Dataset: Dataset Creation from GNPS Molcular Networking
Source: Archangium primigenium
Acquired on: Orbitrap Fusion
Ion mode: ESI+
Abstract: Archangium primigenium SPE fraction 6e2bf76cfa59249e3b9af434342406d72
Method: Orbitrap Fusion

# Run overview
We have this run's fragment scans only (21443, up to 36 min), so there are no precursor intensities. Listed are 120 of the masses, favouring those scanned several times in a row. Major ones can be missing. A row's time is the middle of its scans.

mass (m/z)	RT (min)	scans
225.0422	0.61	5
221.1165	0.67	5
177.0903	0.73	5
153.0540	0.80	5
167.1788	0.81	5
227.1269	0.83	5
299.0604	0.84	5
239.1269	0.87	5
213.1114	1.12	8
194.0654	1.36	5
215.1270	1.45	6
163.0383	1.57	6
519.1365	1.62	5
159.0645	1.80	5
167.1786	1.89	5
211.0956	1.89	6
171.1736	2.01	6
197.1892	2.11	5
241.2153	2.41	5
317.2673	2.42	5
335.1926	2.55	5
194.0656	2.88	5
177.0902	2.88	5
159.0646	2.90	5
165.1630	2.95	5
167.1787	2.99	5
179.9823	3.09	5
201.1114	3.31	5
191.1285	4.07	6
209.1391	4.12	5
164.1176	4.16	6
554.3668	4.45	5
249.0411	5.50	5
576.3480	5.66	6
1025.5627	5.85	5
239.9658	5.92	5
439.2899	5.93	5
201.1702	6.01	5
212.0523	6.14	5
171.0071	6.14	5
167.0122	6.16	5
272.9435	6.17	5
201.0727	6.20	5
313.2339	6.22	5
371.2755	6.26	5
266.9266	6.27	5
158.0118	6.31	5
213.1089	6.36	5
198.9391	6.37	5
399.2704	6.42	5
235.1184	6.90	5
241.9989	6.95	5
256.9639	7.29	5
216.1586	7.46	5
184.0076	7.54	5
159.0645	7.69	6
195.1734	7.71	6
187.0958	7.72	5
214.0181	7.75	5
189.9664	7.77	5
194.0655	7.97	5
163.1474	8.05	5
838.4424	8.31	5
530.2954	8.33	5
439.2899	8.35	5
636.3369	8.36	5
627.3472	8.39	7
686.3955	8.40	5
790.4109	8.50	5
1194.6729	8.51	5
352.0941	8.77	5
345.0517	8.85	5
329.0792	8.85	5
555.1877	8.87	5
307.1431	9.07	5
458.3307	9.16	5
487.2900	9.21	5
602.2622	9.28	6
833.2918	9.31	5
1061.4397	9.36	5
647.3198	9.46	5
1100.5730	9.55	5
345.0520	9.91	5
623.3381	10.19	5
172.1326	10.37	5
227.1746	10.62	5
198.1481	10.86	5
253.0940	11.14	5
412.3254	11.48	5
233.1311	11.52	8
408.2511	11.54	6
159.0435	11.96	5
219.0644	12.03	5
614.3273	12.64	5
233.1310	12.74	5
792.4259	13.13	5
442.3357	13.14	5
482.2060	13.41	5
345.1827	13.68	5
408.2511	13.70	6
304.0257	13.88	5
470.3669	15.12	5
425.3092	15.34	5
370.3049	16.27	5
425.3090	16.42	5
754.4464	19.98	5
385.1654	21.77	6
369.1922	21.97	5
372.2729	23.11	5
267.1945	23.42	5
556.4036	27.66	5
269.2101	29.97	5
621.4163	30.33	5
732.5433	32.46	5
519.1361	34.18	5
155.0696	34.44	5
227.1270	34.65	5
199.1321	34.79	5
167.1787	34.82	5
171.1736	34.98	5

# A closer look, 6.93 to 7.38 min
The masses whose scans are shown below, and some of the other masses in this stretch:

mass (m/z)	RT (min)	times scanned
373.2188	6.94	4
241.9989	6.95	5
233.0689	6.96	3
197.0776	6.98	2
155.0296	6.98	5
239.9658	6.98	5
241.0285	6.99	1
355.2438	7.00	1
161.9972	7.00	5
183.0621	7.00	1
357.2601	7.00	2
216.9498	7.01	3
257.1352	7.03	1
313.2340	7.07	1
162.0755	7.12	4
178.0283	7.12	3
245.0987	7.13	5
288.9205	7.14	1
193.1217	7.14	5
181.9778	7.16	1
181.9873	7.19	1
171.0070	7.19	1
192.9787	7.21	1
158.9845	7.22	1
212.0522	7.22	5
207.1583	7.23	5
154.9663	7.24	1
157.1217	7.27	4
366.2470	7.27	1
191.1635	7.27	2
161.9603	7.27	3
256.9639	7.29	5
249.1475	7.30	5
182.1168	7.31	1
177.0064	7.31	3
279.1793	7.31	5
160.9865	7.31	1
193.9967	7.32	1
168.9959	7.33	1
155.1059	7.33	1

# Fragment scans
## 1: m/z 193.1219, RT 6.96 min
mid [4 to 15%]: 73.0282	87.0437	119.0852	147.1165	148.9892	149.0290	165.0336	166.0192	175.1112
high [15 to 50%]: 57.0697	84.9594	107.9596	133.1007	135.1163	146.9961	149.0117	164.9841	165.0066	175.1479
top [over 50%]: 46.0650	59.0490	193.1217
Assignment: Ion C12H17O2+, likely [M+H]+ of C12H16O2; structure open.

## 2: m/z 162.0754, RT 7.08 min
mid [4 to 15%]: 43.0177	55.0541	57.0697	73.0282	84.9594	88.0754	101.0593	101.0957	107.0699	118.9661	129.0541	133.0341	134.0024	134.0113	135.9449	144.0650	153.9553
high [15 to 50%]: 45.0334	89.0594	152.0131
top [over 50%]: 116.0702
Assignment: Ion C6H12NO4+, likely [M+H]+ of C6H11NO4; structure open. (p = 0.97). Class: Carboxylic acids and derivatives.
Annotated peaks:
144.0650 = C6H10NO3+ (loss of H2O)
116.0702 = C5H10NO2+ (loss of CH2O2)
107.0699 = C4H11O3+ (loss of C2HNO)
101.0593 = C5H9O2+ (loss of CH3NO2)
89.0594 = C4H9O2+ (loss of C2H3NO2)
88.0754 = C4H10NO+ (loss of C2H2O3)
73.0282 = C3H5O2+ (loss of C3H7NO2)
57.0697 = C4H9+
55.0541 = C4H7+
45.0334 = C2H5O+
43.0177 = C2H3O+

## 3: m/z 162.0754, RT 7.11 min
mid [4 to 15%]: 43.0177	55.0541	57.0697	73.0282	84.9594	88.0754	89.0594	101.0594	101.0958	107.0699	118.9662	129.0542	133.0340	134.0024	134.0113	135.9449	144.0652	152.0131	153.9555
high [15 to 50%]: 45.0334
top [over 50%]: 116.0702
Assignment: Ion C6H12NO4+, likely [M+H]+ of C6H11NO4; structure open. (p = 0.97). Class: Carboxylic acids and derivatives.
Annotated peaks:
144.0652 = C6H10NO3+ (loss of H2O)
116.0702 = C5H10NO2+ (loss of CH2O2)
107.0699 = C4H11O3+ (loss of C2HNO)
101.0594 = C5H9O2+ (loss of CH3NO2)
89.0594 = C4H9O2+ (loss of C2H3NO2)
88.0754 = C4H10NO+ (loss of C2H2O3)
73.0282 = C3H5O2+ (loss of C3H7NO2)
57.0697 = C4H9+
55.0541 = C4H7+
45.0334 = C2H5O+
43.0177 = C2H3O+

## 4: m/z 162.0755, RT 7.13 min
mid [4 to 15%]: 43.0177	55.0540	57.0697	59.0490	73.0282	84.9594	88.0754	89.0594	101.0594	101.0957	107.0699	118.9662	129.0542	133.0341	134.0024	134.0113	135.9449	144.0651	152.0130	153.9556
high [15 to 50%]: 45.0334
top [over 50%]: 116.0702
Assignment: Ion C6H12NO4+, likely [M+H]+ of C6H11NO4; structure open. (p = 0.97). Class: Carboxylic acids and derivatives.
Annotated peaks:
144.0651 = C6H10NO3+ (loss of H2O)
116.0702 = C5H10NO2+ (loss of CH2O2)
107.0699 = C4H11O3+ (loss of C2HNO)
101.0594 = C5H9O2+ (loss of CH3NO2)
89.0594 = C4H9O2+ (loss of C2H3NO2)
88.0754 = C4H10NO+ (loss of C2H2O3)
73.0282 = C3H5O2+ (loss of C3H7NO2)
59.0490 = C3H7O+
57.0697 = C4H9+
55.0540 = C4H7+
45.0334 = C2H5O+
43.0177 = C2H3O+

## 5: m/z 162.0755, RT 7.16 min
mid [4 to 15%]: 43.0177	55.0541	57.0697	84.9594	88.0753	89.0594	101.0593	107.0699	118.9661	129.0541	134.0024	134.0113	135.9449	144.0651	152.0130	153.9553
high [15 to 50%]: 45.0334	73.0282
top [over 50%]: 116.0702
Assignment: Ion C6H12NO4+, likely [M+H]+ of C6H11NO4; structure open. (p = 0.97). Class: Carboxylic acids and derivatives.
Annotated peaks:
144.0651 = C6H10NO3+ (loss of H2O)
116.0702 = C5H10NO2+ (loss of CH2O2)
107.0699 = C4H11O3+ (loss of C2HNO)
101.0593 = C5H9O2+ (loss of CH3NO2)
89.0594 = C4H9O2+ (loss of C2H3NO2)
88.0753 = C4H10NO+ (loss of C2H2O3)
73.0282 = C3H5O2+ (loss of C3H7NO2)
57.0697 = C4H9+
55.0541 = C4H7+
45.0334 = C2H5O+
43.0177 = C2H3O+

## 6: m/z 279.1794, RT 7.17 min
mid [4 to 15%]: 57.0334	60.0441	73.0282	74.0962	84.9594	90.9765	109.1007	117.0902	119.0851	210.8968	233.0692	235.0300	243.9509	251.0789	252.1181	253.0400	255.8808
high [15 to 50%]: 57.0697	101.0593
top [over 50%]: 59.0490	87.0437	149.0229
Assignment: Ion formula C13H27O6+; adduct and structure open. (p = 0.91).
Annotated peaks:
119.0851 = C9H11+
117.0902 = C6H13O2+
109.1007 = C8H13+
101.0593 = C5H9O2+
87.0437 = C4H7O2+
73.0282 = C3H5O2+
59.0490 = C3H7O+
57.0697 = C4H9+
57.0334 = C3H5O+

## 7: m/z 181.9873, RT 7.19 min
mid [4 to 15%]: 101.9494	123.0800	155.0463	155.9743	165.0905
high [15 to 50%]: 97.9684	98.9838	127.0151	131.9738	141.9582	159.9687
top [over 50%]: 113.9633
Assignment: Reads as inorganic or metal-containing ion. (p = 0.80)

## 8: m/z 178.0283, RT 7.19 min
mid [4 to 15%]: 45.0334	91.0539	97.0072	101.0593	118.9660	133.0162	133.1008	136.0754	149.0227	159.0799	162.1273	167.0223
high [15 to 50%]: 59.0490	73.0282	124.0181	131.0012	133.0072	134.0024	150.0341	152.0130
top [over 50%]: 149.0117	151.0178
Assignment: Likely calcium adduct ion: CaC6H8N3O+. (p = 0.73)

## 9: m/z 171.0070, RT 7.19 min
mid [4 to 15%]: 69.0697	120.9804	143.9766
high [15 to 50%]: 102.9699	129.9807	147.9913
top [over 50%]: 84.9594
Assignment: Likely calcium adduct ion: CaC4H7N2O3+. (p = 0.87)

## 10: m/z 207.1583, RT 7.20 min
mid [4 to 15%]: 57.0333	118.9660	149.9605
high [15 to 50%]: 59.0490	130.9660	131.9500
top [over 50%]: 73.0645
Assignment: Ion C10H23O4+, likely [M+H]+ of C10H22O4; structure open. (p = 0.99). Class: Organooxygen compounds.
Annotated peaks:
73.0645 = C4H9O+
59.0490 = C3H7O+
57.0333 = C3H5O+
Possible structures for C10H22O4 [M+H]+ (probability):
COCC(C)OCC(C)OCC(C)O 0.37
2-[2-(2-methoxypropoxy)propoxy]propan-1-ol, COC(C)COC(C)COC(C)CO 0.07
1-[2-(2-methoxypropoxy)propoxy]propan-2-ol, COC(C)COC(C)COCC(C)O 0.05
something else 0.51

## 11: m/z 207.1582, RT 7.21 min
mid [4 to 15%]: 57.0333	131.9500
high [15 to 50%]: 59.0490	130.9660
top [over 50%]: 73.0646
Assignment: Ion C10H23O4+, likely [M+H]+ of C10H22O4; structure open. (p = 0.99). Class: Organooxygen compounds.
Annotated peaks:
73.0646 = C4H9O+
59.0490 = C3H7O+
57.0333 = C3H5O+
Possible structures for C10H22O4 [M+H]+ (probability):
COCC(C)OCC(C)OCC(C)O 0.37
2-[2-(2-methoxypropoxy)propoxy]propan-1-ol, COC(C)COC(C)COC(C)CO 0.07
1-[2-(2-methoxypropoxy)propoxy]propan-2-ol, COC(C)COC(C)COCC(C)O 0.05
something else 0.51

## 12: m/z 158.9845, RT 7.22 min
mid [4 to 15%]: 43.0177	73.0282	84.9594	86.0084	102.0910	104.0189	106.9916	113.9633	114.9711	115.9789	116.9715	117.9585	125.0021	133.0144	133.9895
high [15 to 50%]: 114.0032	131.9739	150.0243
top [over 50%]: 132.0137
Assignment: Losses from the precursor: HCN to 131.9739, HNCO to 115.9789, CH3NO to 113.9633. Fragments with one fitting formula: 43.0177 C2H3O+.

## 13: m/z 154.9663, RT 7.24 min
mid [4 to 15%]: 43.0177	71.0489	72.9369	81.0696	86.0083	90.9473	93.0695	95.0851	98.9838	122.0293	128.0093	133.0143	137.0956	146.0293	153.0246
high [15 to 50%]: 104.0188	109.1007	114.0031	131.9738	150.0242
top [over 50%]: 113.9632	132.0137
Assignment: Unknown.

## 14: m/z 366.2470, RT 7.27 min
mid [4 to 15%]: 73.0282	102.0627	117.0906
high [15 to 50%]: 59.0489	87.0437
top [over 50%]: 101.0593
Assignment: Ion C17H36NO7+, likely [M+NH4]+ of C17H32O7; structure open. (p = 0.81).
Annotated peaks:
117.0906 = C6H13O2+
101.0593 = C5H9O2+
87.0437 = C4H7O2+
73.0282 = C3H5O2+
59.0489 = C3H7O+

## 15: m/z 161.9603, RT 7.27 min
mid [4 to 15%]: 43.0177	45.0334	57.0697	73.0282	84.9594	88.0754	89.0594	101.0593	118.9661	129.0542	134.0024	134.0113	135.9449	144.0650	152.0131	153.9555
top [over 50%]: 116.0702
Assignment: Unassigned.

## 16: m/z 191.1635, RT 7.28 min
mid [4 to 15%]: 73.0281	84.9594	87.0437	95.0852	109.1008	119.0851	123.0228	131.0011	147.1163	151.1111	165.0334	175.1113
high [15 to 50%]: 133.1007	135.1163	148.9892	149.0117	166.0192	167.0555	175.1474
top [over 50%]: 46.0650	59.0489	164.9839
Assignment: Best ion formula, uncertain: C10H23O3+. Much of the strong signal is not assigned to this ion.

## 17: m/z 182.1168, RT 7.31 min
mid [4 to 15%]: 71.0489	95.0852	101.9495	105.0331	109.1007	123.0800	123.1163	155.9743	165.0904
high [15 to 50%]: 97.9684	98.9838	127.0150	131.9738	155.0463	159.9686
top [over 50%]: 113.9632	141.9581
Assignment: Best ion formula, uncertain: C10H16NO2+. Much of the strong signal is not assigned to this ion.

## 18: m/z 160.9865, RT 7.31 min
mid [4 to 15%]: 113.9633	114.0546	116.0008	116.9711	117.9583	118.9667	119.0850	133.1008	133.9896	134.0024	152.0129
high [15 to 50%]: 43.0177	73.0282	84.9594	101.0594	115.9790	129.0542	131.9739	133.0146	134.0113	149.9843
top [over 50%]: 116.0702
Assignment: Unassigned.

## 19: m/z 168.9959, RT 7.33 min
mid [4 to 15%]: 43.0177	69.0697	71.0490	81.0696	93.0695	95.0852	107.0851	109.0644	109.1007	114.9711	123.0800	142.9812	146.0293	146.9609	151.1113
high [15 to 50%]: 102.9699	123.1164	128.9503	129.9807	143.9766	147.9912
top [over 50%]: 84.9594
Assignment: Fragments with one fitting formula: 43.0177 C2H3O+.

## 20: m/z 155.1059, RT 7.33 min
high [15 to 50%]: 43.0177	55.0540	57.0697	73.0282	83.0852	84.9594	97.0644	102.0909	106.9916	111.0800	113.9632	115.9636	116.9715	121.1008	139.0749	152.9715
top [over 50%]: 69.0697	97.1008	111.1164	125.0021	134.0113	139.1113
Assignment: Ion C9H15O2+, likely [M+H]+ of C9H14O2; structure open. (p = 0.93).
Annotated peaks:
139.0749 = C8H11O2+ (loss of CH4)
111.1164 = C8H15+ (loss of CO2)
111.0800 = C7H11O+ (loss of C2H4O)
97.1008 = C7H13+ (loss of C2H2O2)
97.0644 = C6H9O+ (loss of C3H6O)
83.0852 = C6H11+ (loss of C3H4O2)
73.0282 = C3H5O2+ (loss of C6H10)
69.0697 = C5H9+ (loss of C4H6O2)
57.0697 = C4H9+ (loss of C5H6O2)
55.0540 = C4H7+
43.0177 = C2H3O+

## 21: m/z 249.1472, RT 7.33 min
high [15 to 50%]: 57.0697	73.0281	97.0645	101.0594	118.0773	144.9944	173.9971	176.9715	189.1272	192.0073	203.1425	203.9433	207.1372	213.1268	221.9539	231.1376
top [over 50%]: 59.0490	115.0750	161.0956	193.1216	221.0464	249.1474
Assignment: Ion C15H21O3+, likely [M+H]+ of C15H20O3; structure open. (p = 0.87).
Annotated peaks:
249.1474 = C15H21O3+ (precursor)
231.1376 = C15H19O2+ (loss of H2O)
213.1268 = C15H17O+ (loss of 2 H2O)
207.1372 = C13H19O2+ (loss of C2H2O)
203.1425 = C14H19O+ (loss of CH2O2)
193.1216 = C12H17O2+ (loss of C3H4O)
189.1272 = C13H17O+ (loss of C2H4O2)
161.0956 = C11H13O+ (loss of C4H8O2)
118.0773 = C9H10+•
115.0750 = C6H11O2+
101.0594 = C5H9O2+
97.0645 = C6H9O+
73.0281 = C3H5O2+
59.0490 = C3H7O+
57.0697 = C4H9+

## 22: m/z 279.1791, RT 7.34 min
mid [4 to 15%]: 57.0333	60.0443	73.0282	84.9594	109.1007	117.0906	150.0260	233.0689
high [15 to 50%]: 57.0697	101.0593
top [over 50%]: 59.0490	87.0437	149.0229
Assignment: Ion formula C13H27O6+; adduct and structure open. (p = 0.91).
Annotated peaks:
117.0906 = C6H13O2+
109.1007 = C8H13+
101.0593 = C5H9O2+
87.0437 = C4H7O2+
73.0282 = C3H5O2+
59.0490 = C3H7O+
57.0697 = C4H9+
57.0333 = C3H5O+

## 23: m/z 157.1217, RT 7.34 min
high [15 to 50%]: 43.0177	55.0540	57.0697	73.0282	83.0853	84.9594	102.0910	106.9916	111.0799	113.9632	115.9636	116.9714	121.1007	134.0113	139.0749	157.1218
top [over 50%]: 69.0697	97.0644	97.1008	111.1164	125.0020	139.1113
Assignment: Ion C9H17O2+, likely [M+H]+ of C9H16O2; structure open. (p = 0.98).
Annotated peaks:
157.1218 = C9H17O2+ (precursor)
139.1113 = C9H15O+ (loss of H2O)
121.1007 = C9H13+ (loss of 2 H2O)
111.1164 = C8H15+ (loss of CH2O2)
111.0799 = C7H11O+ (loss of C2H6O)
97.1008 = C7H13+ (loss of C2H4O2)
97.0644 = C6H9O+ (loss of C3H8O)
83.0853 = C6H11+ (loss of C3H6O2)
73.0282 = C3H5O2+ (loss of C6H12)
69.0697 = C5H9+ (loss of C4H8O2)
57.0697 = C4H9+
55.0540 = C4H7+
43.0177 = C2H3O+

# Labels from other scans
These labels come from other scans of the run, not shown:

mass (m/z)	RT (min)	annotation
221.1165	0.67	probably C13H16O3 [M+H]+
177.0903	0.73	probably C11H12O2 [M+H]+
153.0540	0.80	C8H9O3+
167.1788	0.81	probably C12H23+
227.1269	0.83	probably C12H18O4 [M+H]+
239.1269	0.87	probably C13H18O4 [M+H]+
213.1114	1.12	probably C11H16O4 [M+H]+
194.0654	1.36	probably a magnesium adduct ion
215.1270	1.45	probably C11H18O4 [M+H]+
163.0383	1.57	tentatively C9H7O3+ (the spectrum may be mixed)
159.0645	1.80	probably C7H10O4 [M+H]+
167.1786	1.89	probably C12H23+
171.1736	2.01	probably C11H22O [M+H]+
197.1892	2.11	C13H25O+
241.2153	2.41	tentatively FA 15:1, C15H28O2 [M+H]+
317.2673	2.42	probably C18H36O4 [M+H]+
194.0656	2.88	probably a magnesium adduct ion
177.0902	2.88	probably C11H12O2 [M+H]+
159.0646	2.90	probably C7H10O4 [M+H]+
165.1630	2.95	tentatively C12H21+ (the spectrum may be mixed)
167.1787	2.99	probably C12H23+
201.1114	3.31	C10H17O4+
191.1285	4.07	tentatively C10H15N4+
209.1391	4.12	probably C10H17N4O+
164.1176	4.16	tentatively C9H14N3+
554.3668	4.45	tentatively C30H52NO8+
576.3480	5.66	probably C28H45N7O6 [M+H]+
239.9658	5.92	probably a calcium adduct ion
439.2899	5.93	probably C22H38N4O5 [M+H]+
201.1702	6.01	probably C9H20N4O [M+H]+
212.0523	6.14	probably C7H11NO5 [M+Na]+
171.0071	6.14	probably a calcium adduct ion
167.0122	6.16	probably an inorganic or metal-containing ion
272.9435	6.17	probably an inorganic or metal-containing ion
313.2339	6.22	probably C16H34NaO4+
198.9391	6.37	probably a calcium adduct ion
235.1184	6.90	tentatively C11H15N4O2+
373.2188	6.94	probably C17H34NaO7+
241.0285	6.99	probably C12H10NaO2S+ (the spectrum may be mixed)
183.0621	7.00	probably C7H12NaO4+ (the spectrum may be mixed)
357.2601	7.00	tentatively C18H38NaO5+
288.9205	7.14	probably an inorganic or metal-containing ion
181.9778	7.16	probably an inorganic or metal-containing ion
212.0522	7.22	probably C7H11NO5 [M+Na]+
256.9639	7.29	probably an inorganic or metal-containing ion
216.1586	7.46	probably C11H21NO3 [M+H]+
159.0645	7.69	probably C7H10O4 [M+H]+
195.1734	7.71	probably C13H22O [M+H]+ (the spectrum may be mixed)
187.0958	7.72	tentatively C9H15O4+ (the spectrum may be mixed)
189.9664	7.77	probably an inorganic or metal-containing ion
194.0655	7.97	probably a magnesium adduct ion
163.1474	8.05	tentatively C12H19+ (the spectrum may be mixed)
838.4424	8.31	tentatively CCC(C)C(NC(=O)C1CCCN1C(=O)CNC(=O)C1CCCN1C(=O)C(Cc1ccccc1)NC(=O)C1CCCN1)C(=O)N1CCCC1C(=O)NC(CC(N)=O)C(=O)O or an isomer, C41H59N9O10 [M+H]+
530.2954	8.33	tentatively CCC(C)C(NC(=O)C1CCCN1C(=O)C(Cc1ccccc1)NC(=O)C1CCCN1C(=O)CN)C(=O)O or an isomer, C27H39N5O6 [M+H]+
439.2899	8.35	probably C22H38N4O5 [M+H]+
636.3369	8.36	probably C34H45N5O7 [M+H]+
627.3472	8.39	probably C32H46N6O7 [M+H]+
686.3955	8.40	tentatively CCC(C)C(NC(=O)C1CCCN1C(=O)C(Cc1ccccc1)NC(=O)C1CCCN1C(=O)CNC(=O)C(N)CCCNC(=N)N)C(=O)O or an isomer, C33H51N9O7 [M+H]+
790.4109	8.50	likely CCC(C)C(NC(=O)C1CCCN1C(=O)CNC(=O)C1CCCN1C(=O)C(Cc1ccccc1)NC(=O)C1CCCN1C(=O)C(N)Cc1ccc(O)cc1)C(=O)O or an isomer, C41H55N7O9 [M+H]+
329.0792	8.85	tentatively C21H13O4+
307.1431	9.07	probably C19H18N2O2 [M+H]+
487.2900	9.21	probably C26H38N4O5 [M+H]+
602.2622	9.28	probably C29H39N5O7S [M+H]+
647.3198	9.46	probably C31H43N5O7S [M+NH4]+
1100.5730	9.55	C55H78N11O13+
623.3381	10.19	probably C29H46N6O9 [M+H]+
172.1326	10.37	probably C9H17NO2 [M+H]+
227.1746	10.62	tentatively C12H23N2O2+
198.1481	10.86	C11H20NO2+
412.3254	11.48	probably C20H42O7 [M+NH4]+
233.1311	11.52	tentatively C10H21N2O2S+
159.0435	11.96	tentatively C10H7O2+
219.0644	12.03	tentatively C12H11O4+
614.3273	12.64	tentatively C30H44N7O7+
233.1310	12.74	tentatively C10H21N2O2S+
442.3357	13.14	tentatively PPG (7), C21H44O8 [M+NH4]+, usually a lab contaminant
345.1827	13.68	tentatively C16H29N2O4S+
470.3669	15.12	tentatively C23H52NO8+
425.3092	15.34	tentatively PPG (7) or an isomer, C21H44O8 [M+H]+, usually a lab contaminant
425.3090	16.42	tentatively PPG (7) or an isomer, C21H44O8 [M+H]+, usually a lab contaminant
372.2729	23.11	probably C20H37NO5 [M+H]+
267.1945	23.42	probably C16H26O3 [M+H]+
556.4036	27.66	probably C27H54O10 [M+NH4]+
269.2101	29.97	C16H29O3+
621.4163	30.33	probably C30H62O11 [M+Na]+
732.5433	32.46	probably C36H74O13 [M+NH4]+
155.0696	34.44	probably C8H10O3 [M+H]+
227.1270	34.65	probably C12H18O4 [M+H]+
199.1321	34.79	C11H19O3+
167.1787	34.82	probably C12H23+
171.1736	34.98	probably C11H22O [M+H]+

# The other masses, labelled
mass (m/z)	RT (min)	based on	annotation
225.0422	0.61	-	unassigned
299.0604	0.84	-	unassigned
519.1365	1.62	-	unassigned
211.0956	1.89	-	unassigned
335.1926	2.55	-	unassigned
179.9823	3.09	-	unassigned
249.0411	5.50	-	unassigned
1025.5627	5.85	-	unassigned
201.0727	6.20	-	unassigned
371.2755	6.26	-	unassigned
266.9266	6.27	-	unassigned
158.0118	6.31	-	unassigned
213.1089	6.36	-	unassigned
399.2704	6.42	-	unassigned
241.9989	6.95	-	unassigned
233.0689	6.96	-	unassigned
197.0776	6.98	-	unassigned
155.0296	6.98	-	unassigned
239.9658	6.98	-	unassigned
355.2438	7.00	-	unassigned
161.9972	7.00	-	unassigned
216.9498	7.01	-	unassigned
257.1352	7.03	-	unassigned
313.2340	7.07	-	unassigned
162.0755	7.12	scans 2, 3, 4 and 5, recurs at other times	probably C6H11NO4 [M+H]+ (perhaps background, or a peak's tail)
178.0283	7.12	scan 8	probably a calcium adduct ion
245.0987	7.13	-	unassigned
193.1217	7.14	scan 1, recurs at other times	probably C12H16O2 [M+H]+ (perhaps background, or a peak's tail)
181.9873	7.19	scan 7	probably an inorganic or metal-containing ion
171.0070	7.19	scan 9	probably a calcium adduct ion
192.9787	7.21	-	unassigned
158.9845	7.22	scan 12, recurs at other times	unassigned (perhaps background, or a peak's tail)
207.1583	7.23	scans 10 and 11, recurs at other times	probably C10H22O4 [M+H]+ (perhaps background, or a peak's tail)
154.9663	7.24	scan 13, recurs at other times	unassigned (perhaps background, or a peak's tail)
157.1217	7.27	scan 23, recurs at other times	probably C9H16O2 [M+H]+ (perhaps background, or a peak's tail)
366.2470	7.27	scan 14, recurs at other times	probably C17H32O7 [M+NH4]+ (perhaps background, or a peak's tail)
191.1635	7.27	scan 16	tentatively C10H23O3+ (the spectrum may be mixed)
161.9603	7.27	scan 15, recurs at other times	unassigned (perhaps background, or a peak's tail)
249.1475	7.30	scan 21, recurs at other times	probably C15H20O3 [M+H]+ (perhaps background, or a peak's tail)
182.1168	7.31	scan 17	tentatively C10H16NO2+ (the spectrum may be mixed)
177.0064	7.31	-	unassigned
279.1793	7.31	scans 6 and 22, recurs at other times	C13H27O6+ (perhaps background, or a peak's tail)
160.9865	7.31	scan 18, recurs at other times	unassigned (perhaps background, or a peak's tail)
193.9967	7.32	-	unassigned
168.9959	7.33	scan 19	unassigned
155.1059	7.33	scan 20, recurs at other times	probably C9H14O2 [M+H]+ (perhaps background, or a peak's tail)
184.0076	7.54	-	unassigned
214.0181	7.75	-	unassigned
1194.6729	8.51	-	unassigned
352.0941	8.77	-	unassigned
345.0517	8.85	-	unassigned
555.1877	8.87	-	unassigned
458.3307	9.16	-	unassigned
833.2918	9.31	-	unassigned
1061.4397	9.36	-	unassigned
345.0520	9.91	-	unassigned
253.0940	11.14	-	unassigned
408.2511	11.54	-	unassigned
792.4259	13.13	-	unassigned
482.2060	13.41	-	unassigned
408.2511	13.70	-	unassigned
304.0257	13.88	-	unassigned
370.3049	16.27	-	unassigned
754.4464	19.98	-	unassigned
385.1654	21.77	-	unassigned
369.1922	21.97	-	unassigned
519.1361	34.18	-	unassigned